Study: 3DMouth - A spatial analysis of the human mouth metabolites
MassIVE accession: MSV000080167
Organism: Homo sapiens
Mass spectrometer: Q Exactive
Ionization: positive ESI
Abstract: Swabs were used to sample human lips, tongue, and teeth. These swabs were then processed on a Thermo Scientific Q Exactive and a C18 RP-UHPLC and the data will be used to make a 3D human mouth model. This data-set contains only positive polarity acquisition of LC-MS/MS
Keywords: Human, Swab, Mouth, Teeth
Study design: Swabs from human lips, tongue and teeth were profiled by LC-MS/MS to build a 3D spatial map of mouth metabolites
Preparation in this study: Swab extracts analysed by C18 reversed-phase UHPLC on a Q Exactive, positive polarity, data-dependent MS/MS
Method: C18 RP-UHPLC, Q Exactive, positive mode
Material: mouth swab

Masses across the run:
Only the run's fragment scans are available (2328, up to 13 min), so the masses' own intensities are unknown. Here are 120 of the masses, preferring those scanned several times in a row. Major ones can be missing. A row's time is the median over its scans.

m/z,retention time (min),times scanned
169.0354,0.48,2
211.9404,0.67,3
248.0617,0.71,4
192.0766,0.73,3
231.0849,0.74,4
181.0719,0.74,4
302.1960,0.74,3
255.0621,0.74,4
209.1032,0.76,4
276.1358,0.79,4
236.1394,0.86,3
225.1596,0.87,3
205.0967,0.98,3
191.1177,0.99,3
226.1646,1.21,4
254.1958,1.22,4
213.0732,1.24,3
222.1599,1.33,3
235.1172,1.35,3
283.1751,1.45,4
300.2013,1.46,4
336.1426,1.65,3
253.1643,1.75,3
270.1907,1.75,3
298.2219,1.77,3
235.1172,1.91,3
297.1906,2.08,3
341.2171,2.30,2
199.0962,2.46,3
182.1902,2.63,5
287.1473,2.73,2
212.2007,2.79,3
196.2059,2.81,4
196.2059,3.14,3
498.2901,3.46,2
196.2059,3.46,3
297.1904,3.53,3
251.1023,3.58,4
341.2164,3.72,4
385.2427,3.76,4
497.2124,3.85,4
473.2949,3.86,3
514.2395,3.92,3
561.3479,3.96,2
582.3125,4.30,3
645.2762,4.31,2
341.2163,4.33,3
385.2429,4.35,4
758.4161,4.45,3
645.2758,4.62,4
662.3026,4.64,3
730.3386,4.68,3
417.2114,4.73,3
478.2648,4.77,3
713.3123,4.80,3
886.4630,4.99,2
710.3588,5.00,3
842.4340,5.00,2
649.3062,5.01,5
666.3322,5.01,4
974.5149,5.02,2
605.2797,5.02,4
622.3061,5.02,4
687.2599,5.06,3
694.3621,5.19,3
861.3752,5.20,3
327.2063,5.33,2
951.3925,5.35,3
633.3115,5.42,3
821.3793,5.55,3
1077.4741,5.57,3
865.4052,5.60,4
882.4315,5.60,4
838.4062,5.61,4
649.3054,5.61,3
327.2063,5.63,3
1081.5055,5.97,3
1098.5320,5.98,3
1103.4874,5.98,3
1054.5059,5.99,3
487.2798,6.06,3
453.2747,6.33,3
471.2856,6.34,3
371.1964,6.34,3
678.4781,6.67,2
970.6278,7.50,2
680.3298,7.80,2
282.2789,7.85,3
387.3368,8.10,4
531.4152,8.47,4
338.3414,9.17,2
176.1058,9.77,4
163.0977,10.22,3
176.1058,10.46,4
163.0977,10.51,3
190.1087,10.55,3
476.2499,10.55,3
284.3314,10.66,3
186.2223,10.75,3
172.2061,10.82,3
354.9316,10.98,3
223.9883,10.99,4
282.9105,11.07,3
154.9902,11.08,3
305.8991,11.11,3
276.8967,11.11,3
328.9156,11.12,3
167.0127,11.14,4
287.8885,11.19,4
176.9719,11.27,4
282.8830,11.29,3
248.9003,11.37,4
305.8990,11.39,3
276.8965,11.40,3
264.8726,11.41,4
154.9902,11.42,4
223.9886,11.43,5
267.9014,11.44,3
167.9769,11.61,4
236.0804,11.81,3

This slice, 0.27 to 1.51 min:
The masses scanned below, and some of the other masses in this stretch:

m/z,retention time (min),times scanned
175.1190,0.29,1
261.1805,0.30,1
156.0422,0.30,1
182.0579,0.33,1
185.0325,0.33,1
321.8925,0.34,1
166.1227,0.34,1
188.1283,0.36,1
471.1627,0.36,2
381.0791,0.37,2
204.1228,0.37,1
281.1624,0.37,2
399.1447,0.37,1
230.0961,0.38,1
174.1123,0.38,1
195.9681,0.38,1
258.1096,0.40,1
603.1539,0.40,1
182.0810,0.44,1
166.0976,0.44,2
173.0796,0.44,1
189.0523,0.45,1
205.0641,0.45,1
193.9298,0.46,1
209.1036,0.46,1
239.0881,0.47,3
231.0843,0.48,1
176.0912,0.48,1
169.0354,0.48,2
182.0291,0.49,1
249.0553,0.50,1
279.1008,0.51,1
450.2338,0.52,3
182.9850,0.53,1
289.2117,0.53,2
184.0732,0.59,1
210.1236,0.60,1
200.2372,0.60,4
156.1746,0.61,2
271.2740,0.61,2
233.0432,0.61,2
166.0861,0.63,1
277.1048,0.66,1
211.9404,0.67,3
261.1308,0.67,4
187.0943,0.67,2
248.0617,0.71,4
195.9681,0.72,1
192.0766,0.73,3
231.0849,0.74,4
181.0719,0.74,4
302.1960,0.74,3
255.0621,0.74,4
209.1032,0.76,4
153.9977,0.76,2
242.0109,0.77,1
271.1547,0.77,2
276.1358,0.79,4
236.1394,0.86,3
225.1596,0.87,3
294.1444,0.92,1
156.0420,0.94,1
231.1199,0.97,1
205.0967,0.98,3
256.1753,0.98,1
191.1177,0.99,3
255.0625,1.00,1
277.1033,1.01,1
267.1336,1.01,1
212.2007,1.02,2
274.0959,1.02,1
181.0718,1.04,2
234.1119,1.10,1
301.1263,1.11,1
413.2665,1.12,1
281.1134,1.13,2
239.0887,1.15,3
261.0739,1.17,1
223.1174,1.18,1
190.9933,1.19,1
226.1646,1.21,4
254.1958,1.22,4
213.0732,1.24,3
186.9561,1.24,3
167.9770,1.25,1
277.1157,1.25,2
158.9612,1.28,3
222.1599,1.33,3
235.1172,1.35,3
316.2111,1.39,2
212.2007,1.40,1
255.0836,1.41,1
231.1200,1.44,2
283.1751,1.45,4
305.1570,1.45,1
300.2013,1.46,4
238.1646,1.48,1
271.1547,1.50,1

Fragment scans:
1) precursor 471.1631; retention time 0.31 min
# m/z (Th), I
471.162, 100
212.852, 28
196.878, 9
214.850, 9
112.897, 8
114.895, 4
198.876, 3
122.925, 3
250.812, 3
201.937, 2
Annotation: Best ion formula, uncertain: C20H32KO10+. This ion alone may not settle the call.

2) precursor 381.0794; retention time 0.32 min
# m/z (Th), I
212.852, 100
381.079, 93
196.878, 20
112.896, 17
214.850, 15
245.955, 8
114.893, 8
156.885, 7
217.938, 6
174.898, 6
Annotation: Likely inorganic or metal-containing ion. (p = 0.80)

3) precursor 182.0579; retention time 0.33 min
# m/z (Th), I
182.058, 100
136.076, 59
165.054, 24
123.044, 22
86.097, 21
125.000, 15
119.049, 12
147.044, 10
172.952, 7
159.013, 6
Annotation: Best ion formula, uncertain: C10H9NNaO+. This ion alone may not settle the call.

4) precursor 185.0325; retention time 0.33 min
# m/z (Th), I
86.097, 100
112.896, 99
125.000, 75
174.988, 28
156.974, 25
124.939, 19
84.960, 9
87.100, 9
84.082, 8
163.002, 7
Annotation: Not annotated.

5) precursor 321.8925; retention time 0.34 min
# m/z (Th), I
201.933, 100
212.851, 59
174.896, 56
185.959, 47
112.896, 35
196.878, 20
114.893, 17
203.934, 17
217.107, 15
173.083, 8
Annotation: Likely inorganic or metal-containing ion. (p = 0.80)

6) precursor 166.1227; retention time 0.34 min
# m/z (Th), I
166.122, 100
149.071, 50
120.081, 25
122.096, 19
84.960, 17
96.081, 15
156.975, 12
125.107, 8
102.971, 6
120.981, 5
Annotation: The ion is C10H16NO+.

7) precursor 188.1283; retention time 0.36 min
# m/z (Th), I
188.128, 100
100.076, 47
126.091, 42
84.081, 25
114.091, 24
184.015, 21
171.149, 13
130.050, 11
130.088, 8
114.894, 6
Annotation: Ion C9H18NO3+, likely [M+H]+ of C9H17NO3; structure open. (p = 0.75).
Fragment ions: 188.128: precursor; 130.088: C6H12NO2+ (loss of C3H6O); 130.050: C5H8NO3+ (loss of C4H10); 126.091: C7H12NO+ (loss of C2H6O2); 114.091: C6H12NO+ (loss of C3H6O2); 100.076: C5H10NO+ (loss of C4H8O2); 84.081: C5H10N+

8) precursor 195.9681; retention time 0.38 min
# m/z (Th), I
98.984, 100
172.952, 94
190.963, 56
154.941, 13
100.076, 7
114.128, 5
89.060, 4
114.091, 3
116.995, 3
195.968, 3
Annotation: Likely inorganic or metal-containing ion. (p = 0.80)

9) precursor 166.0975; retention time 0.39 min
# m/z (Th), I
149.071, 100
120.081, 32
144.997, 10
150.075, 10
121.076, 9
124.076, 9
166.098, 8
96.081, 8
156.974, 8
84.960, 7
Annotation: Ion C8H12N3O+, likely [M+H]+ of C8H11N3O; structure open. (p = 0.82).
Fragment ions: 166.098: precursor; 149.071: C8H9N2O+ (loss of NH3); 124.076: C7H10NO+ (loss of CH2N2); 121.076: C7H9N2+ (loss of CH3NO); 96.081: C6H10N+ (loss of C2H2N2O)
Chance of each structure for C8H11N3O [M+H]+: 25% (3-amino-4-methylphenyl)urea, Cc1ccc(NC(N)=O)cc1N; 11% (5-amino-2-methylphenyl)urea, Cc1ccc(N)cc1NC(N)=O; 3% (3-amino-2-methylphenyl)urea, Cc1c(N)cccc1NC(N)=O; 61% none of these

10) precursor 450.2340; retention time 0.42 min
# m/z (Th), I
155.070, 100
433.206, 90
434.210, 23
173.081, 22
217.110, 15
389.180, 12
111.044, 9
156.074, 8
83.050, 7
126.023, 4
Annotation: Likely 1,4,7,14,17,20-hexaoxacyclohexacosane-8,13,21,26-tetrone, O=C1CCCCC(=O)OCCOCCOC(=O)CCCCC(=O)OCCOCCO1 (C20H32O10, [M+NH4]+). (p = 0.74). Class: Carboxylic acids and derivatives.
Fragment ions: 433.206: C20H33O10+ (loss of NH3); 389.180: C18H29O9+ (loss of C2H7NO); 173.081: C8H13O4+; 111.044: C6H7O2+; 83.050: C5H7O+
Chance of each structure for C20H32O10 [M+NH4]+: 74% 1,4,7,14,17,20-hexaoxacyclohexacosane-8,13,21,26-tetrone, O=C1CCCCC(=O)OCCOCCOC(=O)CCCCC(=O)OCCOCCO1; 26% none of these

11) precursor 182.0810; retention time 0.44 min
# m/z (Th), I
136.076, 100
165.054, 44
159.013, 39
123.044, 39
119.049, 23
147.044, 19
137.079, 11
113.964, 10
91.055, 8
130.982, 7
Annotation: Likely Tyrosine, NC(Cc1ccc(O)cc1)C(=O)O (C9H11NO3, [M+H]+). (p = 0.86). Class: Carboxylic acids and derivatives.
Fragment ions: 165.054: C9H9O3+ (loss of NH3); 147.044: C9H7O2+ (loss of H2O + NH3); 136.076: C8H10NO+ tyrosine immonium; 123.044: C7H7O2+ (loss of C2H5NO); 119.049: C8H7O+ (loss of CH5NO2); 91.055: C7H7+ benzyl/tropylium
Chance of each structure for C9H11NO3 [M+H]+: 86% Tyrosine, NC(Cc1ccc(O)cc1)C(=O)O; 14% none of these

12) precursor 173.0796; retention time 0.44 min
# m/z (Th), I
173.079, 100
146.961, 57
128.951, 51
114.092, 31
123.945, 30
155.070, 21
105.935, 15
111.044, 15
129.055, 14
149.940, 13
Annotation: Best ion formula, uncertain: C8H13O4+. This scan alone may not settle the call. Much of the strong signal is not assigned to this ion.

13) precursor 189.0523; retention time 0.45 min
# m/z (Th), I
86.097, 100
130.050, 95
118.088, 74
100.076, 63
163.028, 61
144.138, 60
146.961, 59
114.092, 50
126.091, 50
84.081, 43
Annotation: Fragments with one fitting formula: 84.081 C5H10N+. Often a marker: 84.081 (lysine or pipecolate immonium); isomers are possible.

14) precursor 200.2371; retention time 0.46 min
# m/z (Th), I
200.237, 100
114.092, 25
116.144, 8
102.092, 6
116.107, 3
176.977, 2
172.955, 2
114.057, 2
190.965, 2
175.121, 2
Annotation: Best ion formula, uncertain: C13H30N+.

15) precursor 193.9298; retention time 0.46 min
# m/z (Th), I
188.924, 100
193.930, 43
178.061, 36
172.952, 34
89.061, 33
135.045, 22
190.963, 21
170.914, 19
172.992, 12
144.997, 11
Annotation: Probably not a sample metabolite as such: iron adduct ion, FeC3H5NO3Cl+. (p = 0.96)

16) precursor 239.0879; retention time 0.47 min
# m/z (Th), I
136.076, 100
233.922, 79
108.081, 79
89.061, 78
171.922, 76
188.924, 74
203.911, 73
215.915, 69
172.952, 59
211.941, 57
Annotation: Fragments with one fitting formula: 89.061 C4H9O2+. Often a marker: 89.061 (polyethylene glycol unit); isomers are possible.

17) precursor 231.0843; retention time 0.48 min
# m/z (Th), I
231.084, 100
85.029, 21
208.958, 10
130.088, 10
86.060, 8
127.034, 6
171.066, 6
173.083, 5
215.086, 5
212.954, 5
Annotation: Best ion formula, uncertain: C9H12N4NaO2+. This ion alone may not settle the call. (p = 0.90).
Fragment ions: 231.084: precursor; 173.083: C9H9N4+; 171.066: C7H8N4Na+ (loss of C2H4O2); 86.060: C4H8NO+; 85.029: C4H5O2+

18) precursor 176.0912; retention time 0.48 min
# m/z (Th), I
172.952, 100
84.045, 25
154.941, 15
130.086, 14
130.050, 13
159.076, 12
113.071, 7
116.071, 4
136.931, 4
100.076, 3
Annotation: The ion is C7H14NO4+. Much of the strong signal is not assigned to this ion.

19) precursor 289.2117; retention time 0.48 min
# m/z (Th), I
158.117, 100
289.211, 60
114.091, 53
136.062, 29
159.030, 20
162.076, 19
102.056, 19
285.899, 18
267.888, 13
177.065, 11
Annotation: Ion C14H29N2O4+, likely [M+H]+ of C14H28N2O4; structure open. (p = 0.75).
Fragment ions: 289.211: precursor; 162.076: C6H12NO4+; 158.117: C8H16NO2+; 136.062: C4H10NO4+; 114.091: C6H12NO+; 102.056: C4H8NO2+

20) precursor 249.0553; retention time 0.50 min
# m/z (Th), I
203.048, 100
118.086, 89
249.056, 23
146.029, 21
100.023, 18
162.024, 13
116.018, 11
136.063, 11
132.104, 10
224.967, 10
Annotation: Neutral losses: CH2O2 to 203.048. Fragments with one fitting formula: 118.086 C5H12NO2+. Candidate ion formulas, none certain: C8H13N2O5S+ 0.26.

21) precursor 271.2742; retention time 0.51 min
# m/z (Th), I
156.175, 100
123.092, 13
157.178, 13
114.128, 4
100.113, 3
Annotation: Ion C16H35N2O+, likely [M+H]+ of C16H34N2O; structure open. (p = 0.86). Class: Carboxylic acids and derivatives.
Fragment ions: 156.175: C10H22N+

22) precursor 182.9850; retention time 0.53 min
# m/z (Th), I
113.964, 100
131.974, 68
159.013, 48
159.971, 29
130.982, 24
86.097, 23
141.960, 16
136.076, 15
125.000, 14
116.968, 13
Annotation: Likely inorganic or metal-containing ion. (p = 0.80)

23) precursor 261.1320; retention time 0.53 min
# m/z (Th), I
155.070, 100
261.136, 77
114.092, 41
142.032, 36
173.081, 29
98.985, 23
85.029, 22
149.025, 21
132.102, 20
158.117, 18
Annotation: Best ion formula, uncertain: C13H17N4O2+. May be an in-source fragment. (p = 0.66).
Fragment ions: 261.136: precursor; 173.081: C9H9N4+ (loss of C4H8O2); 114.092: C6H12NO+; 85.029: C4H5O2+

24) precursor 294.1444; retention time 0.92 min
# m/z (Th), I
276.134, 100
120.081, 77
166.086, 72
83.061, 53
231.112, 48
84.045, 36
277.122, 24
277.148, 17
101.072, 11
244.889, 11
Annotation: Tentatively Gln-Phe, NC(=O)CCC(N)C(=O)NC(Cc1ccccc1)C(=O)O or a related isomer (C14H19N3O4, [M+H]+). (p = 0.67). Class: Carboxylic acids and derivatives.
Fragment ions: 277.122: C14H17N2O4+ (loss of NH3); 276.134: C14H18N3O3+ (loss of H2O); 231.112: C13H15N2O2+ (loss of CH5NO2); 166.086: C9H12NO2+; 120.081: C8H10N+; 101.072: C4H9N2O+; 84.045: C4H6NO+; 83.061: C4H7N2+

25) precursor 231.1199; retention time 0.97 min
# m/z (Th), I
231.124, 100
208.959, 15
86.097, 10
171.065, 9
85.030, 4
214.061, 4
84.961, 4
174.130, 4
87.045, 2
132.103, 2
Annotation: Fragments with one fitting formula: 86.097 C5H12N+, 85.030 C4H5O2+. Often a marker: 86.097 (leucine or isoleucine immonium); isomers are possible.

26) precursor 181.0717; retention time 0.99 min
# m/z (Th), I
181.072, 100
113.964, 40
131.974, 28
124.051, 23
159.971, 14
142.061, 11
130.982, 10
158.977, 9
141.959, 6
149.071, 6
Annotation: The ion is C7H9N4O2+.

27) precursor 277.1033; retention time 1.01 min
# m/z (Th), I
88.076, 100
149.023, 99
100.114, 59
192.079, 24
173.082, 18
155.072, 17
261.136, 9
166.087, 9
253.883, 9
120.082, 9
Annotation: Fragments with one fitting formula: 88.076 C4H10NO+.

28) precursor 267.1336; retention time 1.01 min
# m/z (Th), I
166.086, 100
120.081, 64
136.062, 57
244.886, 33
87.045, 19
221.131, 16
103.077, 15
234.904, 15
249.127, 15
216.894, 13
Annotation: Tentatively H-Thr-Phe-OH, CC(O)C(N)C(=O)NC(Cc1ccccc1)C(=O)O or a related isomer (C13H18N2O4, [M+H]+). (p = 0.59). Class: Carboxylic acids and derivatives.
Fragment ions: 221.131: C12H17N2O2+ (loss of CH2O2); 166.086: C9H12NO2+; 136.062: C4H10NO4+; 120.081: C8H10N+; 103.077: C5H11O2+; 87.045: C4H7O2+
Chance of each structure for C13H18N2O4 [M+H]+: 26% H-Thr-Phe-OH, CC(O)C(N)C(=O)NC(Cc1ccccc1)C(=O)O; 74% none of these

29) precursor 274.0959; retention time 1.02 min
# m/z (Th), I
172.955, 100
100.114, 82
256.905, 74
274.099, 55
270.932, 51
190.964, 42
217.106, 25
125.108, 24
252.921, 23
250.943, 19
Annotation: Best ion formula, uncertain: C12H17KN3O2+. This ion alone may not settle the call. Much of the strong signal is not assigned to this ion.

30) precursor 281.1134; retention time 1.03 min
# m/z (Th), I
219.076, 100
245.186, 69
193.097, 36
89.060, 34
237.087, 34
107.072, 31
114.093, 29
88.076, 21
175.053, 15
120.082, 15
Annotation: Best ion formula, uncertain: C13H17N2O5+. This scan alone may not settle the call. (p = 0.73).
Fragment ions: 237.087: C11H13N2O4+ (loss of C2H4O); 219.076: C11H11N2O3+ (loss of C2H6O2); 193.097: C10H13N2O2+ (loss of C3H4O3); 120.082: C8H10N+; 114.093: C6H12NO+; 107.072: C4H11O3+; 89.060: C4H9O2+; 88.076: C4H10NO+
Chance of each structure for C13H18N2O6 [M+H-H2O]+: 16% Cc1ccc(NC(=O)OCCO)cc1NC(=O)OCCO; 84% none of these

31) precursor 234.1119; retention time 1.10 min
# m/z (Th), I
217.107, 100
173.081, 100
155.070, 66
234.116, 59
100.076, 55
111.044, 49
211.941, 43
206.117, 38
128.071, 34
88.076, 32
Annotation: Best ion formula, uncertain: C13H16NO3+. (p = 0.80).
Fragment ions: 206.117: C12H16NO2+ (loss of CO); 128.071: C6H10NO2+; 111.044: C6H7O2+; 100.076: C5H10NO+; 88.076: C4H10NO+

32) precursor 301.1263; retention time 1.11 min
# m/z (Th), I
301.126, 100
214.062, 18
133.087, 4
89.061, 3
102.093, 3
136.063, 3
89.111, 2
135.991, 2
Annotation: Ion C13H18N4NaO3+, likely [M+Na]+ of C13H18N4O3; structure open. This ion alone may not settle the call. (p = 0.79).
Fragment ions: 301.126: precursor; 214.062: C11H8N3O2+; 102.093: C5H12NO+

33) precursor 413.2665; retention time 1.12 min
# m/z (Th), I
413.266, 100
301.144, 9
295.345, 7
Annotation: Tentatively Dioctyl Phthalate, CCCCCCCCOC(=O)c1ccccc1C(=O)OCCCCCCCC or a related isomer (C24H38O4, [M+Na]+). (p = 0.65). Class: Benzene and substituted derivatives. This scan alone may not settle the call.
Fragment ions: 413.266: precursor; 301.144: C16H22NaO4+
Chance of each structure for C24H38O4 [M+Na]+: 47% Dioctyl Phthalate, CCCCCCCCOC(=O)c1ccccc1C(=O)OCCCCCCCC; 6% Diisooctyl phthalate, CC(C)CCCCCOC(=O)c1ccccc1C(=O)OCCCCCC(C)C; 4% CCCCCCC(C)OC(=O)c1ccccc1C(=O)OC(C)CCCCCC; 3% 2-O-(2-ethylhexyl) 1-O-octyl benzene-1,2-dicarboxylate, CCCCCCCCOC(=O)c1ccccc1C(=O)OCC(CC)CCCC; 40% none of these

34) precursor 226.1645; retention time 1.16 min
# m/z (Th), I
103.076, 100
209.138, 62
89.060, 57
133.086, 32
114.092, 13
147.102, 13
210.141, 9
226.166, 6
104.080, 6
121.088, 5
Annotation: Likely COCCOCCOCCOCCO (C9H20O5, [M+NH4]+). (p = 0.81). Class: Organooxygen compounds.
Fragment ions: 226.166: precursor; 209.138: C9H21O5+ (loss of NH3); 147.102: C7H15O3+; 121.088: C5H13O3+; 103.076: C5H11O2+; 89.060: C4H9O2+
Chance of each structure for C9H20O5 [M+NH4]+: 81% COCCOCCOCCOCCO; 19% none of these

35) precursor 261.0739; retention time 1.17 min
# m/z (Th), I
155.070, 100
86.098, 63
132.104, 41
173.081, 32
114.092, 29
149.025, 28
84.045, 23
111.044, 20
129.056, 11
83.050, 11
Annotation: Fragments with one fitting formula: 86.098 C5H12N+, 84.045 C4H6NO+. Often a marker: 86.098 (leucine or isoleucine immonium), 84.045 (glutamate or glutamine fragment); isomers are possible.

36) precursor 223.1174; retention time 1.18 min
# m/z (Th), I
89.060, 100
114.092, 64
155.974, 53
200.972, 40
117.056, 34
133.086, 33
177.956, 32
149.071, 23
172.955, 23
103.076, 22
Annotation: Tentatively 2-[2-[2-(2-hydroxyethoxy)ethoxy]ethoxy]ethyl formate, O=COCCOCCOCCOCCO or a related isomer (C9H18O6, [M+H]+). Much of the strong signal is not assigned to this ion.

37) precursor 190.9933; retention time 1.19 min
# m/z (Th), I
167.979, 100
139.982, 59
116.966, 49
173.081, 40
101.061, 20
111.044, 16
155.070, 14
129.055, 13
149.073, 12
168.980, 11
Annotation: Likely inorganic or metal-containing ion. This scan alone may not settle the call. (p = 0.78)

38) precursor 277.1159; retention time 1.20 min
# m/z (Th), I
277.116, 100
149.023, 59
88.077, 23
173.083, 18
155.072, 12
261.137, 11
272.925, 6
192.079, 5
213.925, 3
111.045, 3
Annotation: Fragments with one fitting formula: 88.077 C4H10NO+. Candidate ion formulas, none certain: C14H17N2O4+ 0.16.

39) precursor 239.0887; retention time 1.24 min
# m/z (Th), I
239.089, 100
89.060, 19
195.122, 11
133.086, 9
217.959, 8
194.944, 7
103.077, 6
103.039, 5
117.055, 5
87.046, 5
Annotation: The ion is C10H16NaO5+. This ion alone may not settle the call.

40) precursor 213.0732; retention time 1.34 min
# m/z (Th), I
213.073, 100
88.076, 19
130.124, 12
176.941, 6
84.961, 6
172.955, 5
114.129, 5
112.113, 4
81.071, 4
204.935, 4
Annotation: Best ion formula, uncertain: C8H14NaO5+. This scan alone may not settle the call.

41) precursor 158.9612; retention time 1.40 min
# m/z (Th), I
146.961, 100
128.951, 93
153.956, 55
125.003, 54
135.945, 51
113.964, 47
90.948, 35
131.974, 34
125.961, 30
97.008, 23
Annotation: Likely inorganic or metal-containing ion. (p = 0.80)

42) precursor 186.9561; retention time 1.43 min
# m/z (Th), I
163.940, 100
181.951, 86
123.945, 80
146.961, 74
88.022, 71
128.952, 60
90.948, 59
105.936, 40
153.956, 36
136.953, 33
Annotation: Likely inorganic or metal-containing ion. (p = 0.80)

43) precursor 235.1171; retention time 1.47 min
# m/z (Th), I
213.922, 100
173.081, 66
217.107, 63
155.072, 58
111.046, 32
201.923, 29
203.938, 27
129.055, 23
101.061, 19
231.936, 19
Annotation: Ion C10H19O6+, likely [M+H]+ of C10H18O6; structure open. Much of the strong signal is not assigned to this ion.

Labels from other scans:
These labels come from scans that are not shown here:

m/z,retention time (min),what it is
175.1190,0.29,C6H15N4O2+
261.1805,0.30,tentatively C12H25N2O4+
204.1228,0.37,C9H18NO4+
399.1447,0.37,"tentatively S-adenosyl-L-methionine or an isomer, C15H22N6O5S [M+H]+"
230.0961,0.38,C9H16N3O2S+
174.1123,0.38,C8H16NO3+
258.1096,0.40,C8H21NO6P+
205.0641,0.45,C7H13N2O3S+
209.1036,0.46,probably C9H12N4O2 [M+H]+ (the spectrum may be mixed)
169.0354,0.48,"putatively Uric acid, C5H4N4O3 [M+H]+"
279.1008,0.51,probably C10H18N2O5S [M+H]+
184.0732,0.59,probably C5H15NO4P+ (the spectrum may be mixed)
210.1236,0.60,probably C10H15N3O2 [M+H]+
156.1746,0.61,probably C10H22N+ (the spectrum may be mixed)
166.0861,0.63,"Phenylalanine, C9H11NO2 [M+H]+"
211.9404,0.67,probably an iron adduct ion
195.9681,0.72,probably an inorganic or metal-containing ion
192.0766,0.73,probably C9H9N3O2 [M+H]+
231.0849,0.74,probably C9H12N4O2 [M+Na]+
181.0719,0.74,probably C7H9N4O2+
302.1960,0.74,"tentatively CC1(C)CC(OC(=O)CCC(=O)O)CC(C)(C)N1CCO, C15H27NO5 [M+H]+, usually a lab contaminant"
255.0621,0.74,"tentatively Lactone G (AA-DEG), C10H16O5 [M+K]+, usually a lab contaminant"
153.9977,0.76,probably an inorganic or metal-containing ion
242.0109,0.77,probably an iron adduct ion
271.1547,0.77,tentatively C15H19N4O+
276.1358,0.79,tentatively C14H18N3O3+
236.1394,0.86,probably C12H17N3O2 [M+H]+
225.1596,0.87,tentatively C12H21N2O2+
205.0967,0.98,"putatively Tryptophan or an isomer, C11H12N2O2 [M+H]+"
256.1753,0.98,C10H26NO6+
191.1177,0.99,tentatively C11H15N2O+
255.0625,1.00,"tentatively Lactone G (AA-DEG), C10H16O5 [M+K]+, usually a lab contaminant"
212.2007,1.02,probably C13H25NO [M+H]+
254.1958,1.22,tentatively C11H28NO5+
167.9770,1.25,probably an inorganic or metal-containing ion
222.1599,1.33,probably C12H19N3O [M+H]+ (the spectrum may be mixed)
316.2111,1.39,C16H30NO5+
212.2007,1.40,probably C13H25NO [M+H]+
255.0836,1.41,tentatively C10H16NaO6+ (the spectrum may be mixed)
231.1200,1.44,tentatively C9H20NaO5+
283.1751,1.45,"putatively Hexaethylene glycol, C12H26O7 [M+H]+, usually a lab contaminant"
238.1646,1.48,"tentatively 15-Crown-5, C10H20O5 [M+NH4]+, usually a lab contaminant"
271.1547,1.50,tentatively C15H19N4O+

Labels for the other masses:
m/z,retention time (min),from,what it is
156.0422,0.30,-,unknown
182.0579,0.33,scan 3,tentatively C10H9NNaO+
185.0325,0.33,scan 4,unknown
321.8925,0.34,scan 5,probably an inorganic or metal-containing ion
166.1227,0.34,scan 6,probably C10H16NO+
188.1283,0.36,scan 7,probably C9H17NO3 [M+H]+
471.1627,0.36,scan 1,tentatively C20H32KO10+
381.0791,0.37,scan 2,probably an inorganic or metal-containing ion
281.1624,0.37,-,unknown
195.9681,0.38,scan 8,probably an inorganic or metal-containing ion
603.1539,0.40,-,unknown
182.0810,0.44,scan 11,"likely Tyrosine, C9H11NO3 [M+H]+"
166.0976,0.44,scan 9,probably C8H11N3O [M+H]+
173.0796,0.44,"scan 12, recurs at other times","tentatively C8H13O4+ (the spectrum may be mixed) (perhaps background, or a peak's tail)"
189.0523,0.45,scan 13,unknown
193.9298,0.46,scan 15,probably an iron adduct ion
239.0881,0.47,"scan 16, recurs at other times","unknown (perhaps background, or a peak's tail)"
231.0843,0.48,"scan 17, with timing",probably [M+Na]+ of the molecule that gives 209.1036 (C9H12N4O2)
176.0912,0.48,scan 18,probably C7H14NO4+ (the spectrum may be mixed)
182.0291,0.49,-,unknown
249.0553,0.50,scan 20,unknown
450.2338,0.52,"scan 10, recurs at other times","likely 1,4,7,14,17,20-hexaoxacyclohexacosane-8,13,21,26-tetrone, C20H32O10 [M+NH4]+, usually a lab contaminant (perhaps background, or a peak's tail)"
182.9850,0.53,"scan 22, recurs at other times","probably an inorganic or metal-containing ion (perhaps background, or a peak's tail)"
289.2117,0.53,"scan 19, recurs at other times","probably C14H28N2O4 [M+H]+ (perhaps background, or a peak's tail)"
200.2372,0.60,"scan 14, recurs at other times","tentatively C13H30N+ (perhaps background, or a peak's tail)"
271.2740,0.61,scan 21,probably C16H34N2O [M+H]+
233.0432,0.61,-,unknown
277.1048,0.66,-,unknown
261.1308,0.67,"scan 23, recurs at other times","tentatively C13H17N4O2+ (perhaps background, or a peak's tail)"
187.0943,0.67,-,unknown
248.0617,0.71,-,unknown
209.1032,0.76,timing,probably [M+NH4]+ of the molecule that gives 192.0766 (C9H9N3O2)
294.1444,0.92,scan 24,"tentatively Gln-Phe or an isomer, C14H19N3O4 [M+H]+"
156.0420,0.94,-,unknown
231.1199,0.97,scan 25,unknown
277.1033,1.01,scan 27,unknown
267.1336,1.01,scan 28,"tentatively H-Thr-Phe-OH or an isomer, C13H18N2O4 [M+H]+"
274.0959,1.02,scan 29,tentatively C12H17KN3O2+ (the spectrum may be mixed)
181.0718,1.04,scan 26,probably C7H9N4O2+
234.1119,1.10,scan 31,tentatively C13H16NO3+
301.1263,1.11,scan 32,probably C13H18N4O3 [M+Na]+
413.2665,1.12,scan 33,"tentatively Dioctyl Phthalate or an isomer, C24H38O4 [M+Na]+, usually a lab contaminant"
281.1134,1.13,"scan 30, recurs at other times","tentatively C13H17N2O5+ (perhaps background, or a peak's tail)"
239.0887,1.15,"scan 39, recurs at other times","probably C10H16NaO5+ (perhaps background, or a peak's tail)"
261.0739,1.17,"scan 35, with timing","probably [M+K]+ of the molecule that gives 223.1174 (C9H18O6), usually a lab contaminant"
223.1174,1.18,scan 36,"tentatively 2-[2-[2-(2-hydroxyethoxy)ethoxy]ethoxy]ethyl formate or an isomer, C9H18O6 [M+H]+ (the spectrum may be mixed), usually a lab contaminant"
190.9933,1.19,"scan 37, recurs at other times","probably an inorganic or metal-containing ion (perhaps background, or a peak's tail)"
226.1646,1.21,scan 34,"likely COCCOCCOCCOCCO, C9H20O5 [M+NH4]+, usually a lab contaminant"
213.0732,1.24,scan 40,tentatively C8H14NaO5+
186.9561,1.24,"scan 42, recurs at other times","probably an inorganic or metal-containing ion (perhaps background, or a peak's tail)"
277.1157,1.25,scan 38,unknown
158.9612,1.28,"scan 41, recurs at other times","probably an inorganic or metal-containing ion (perhaps background, or a peak's tail)"
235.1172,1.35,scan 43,probably C10H18O6 [M+H]+ (the spectrum may be mixed)
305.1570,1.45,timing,"probably [M+Na]+ of the molecule that gives 283.1751 (putatively Hexaethylene glycol), usually a lab contaminant"
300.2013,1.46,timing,"probably [M+NH4]+ of the molecule that gives 283.1751 (putatively Hexaethylene glycol), usually a lab contaminant"

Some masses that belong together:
- At 0.46 min, 2 masses probably come from one molecule, C9H12N4O2: 209.1036 [M+H]+ and 231.0843 [M+Na]+.
- At 0.73 min, 2 masses probably come from one molecule, C9H9N3O2: 192.0766 [M+H]+ and 209.1032 [M+NH4]+.
- At 1.18 min, 2 masses probably come from one molecule, tentatively 2-[2-[2-(2-hydroxyethoxy)ethoxy]ethoxy]ethyl formate or an isomer (C9H18O6), usually a lab contaminant: 223.1174 [M+H]+ and 261.0739 [M+K]+.
- At 1.45 min, 3 masses probably come from one molecule, putatively Hexaethylene glycol (C12H26O7), usually a lab contaminant: 283.1751 [M+H]+, 305.1570 [M+Na]+ and 300.2013 [M+NH4]+.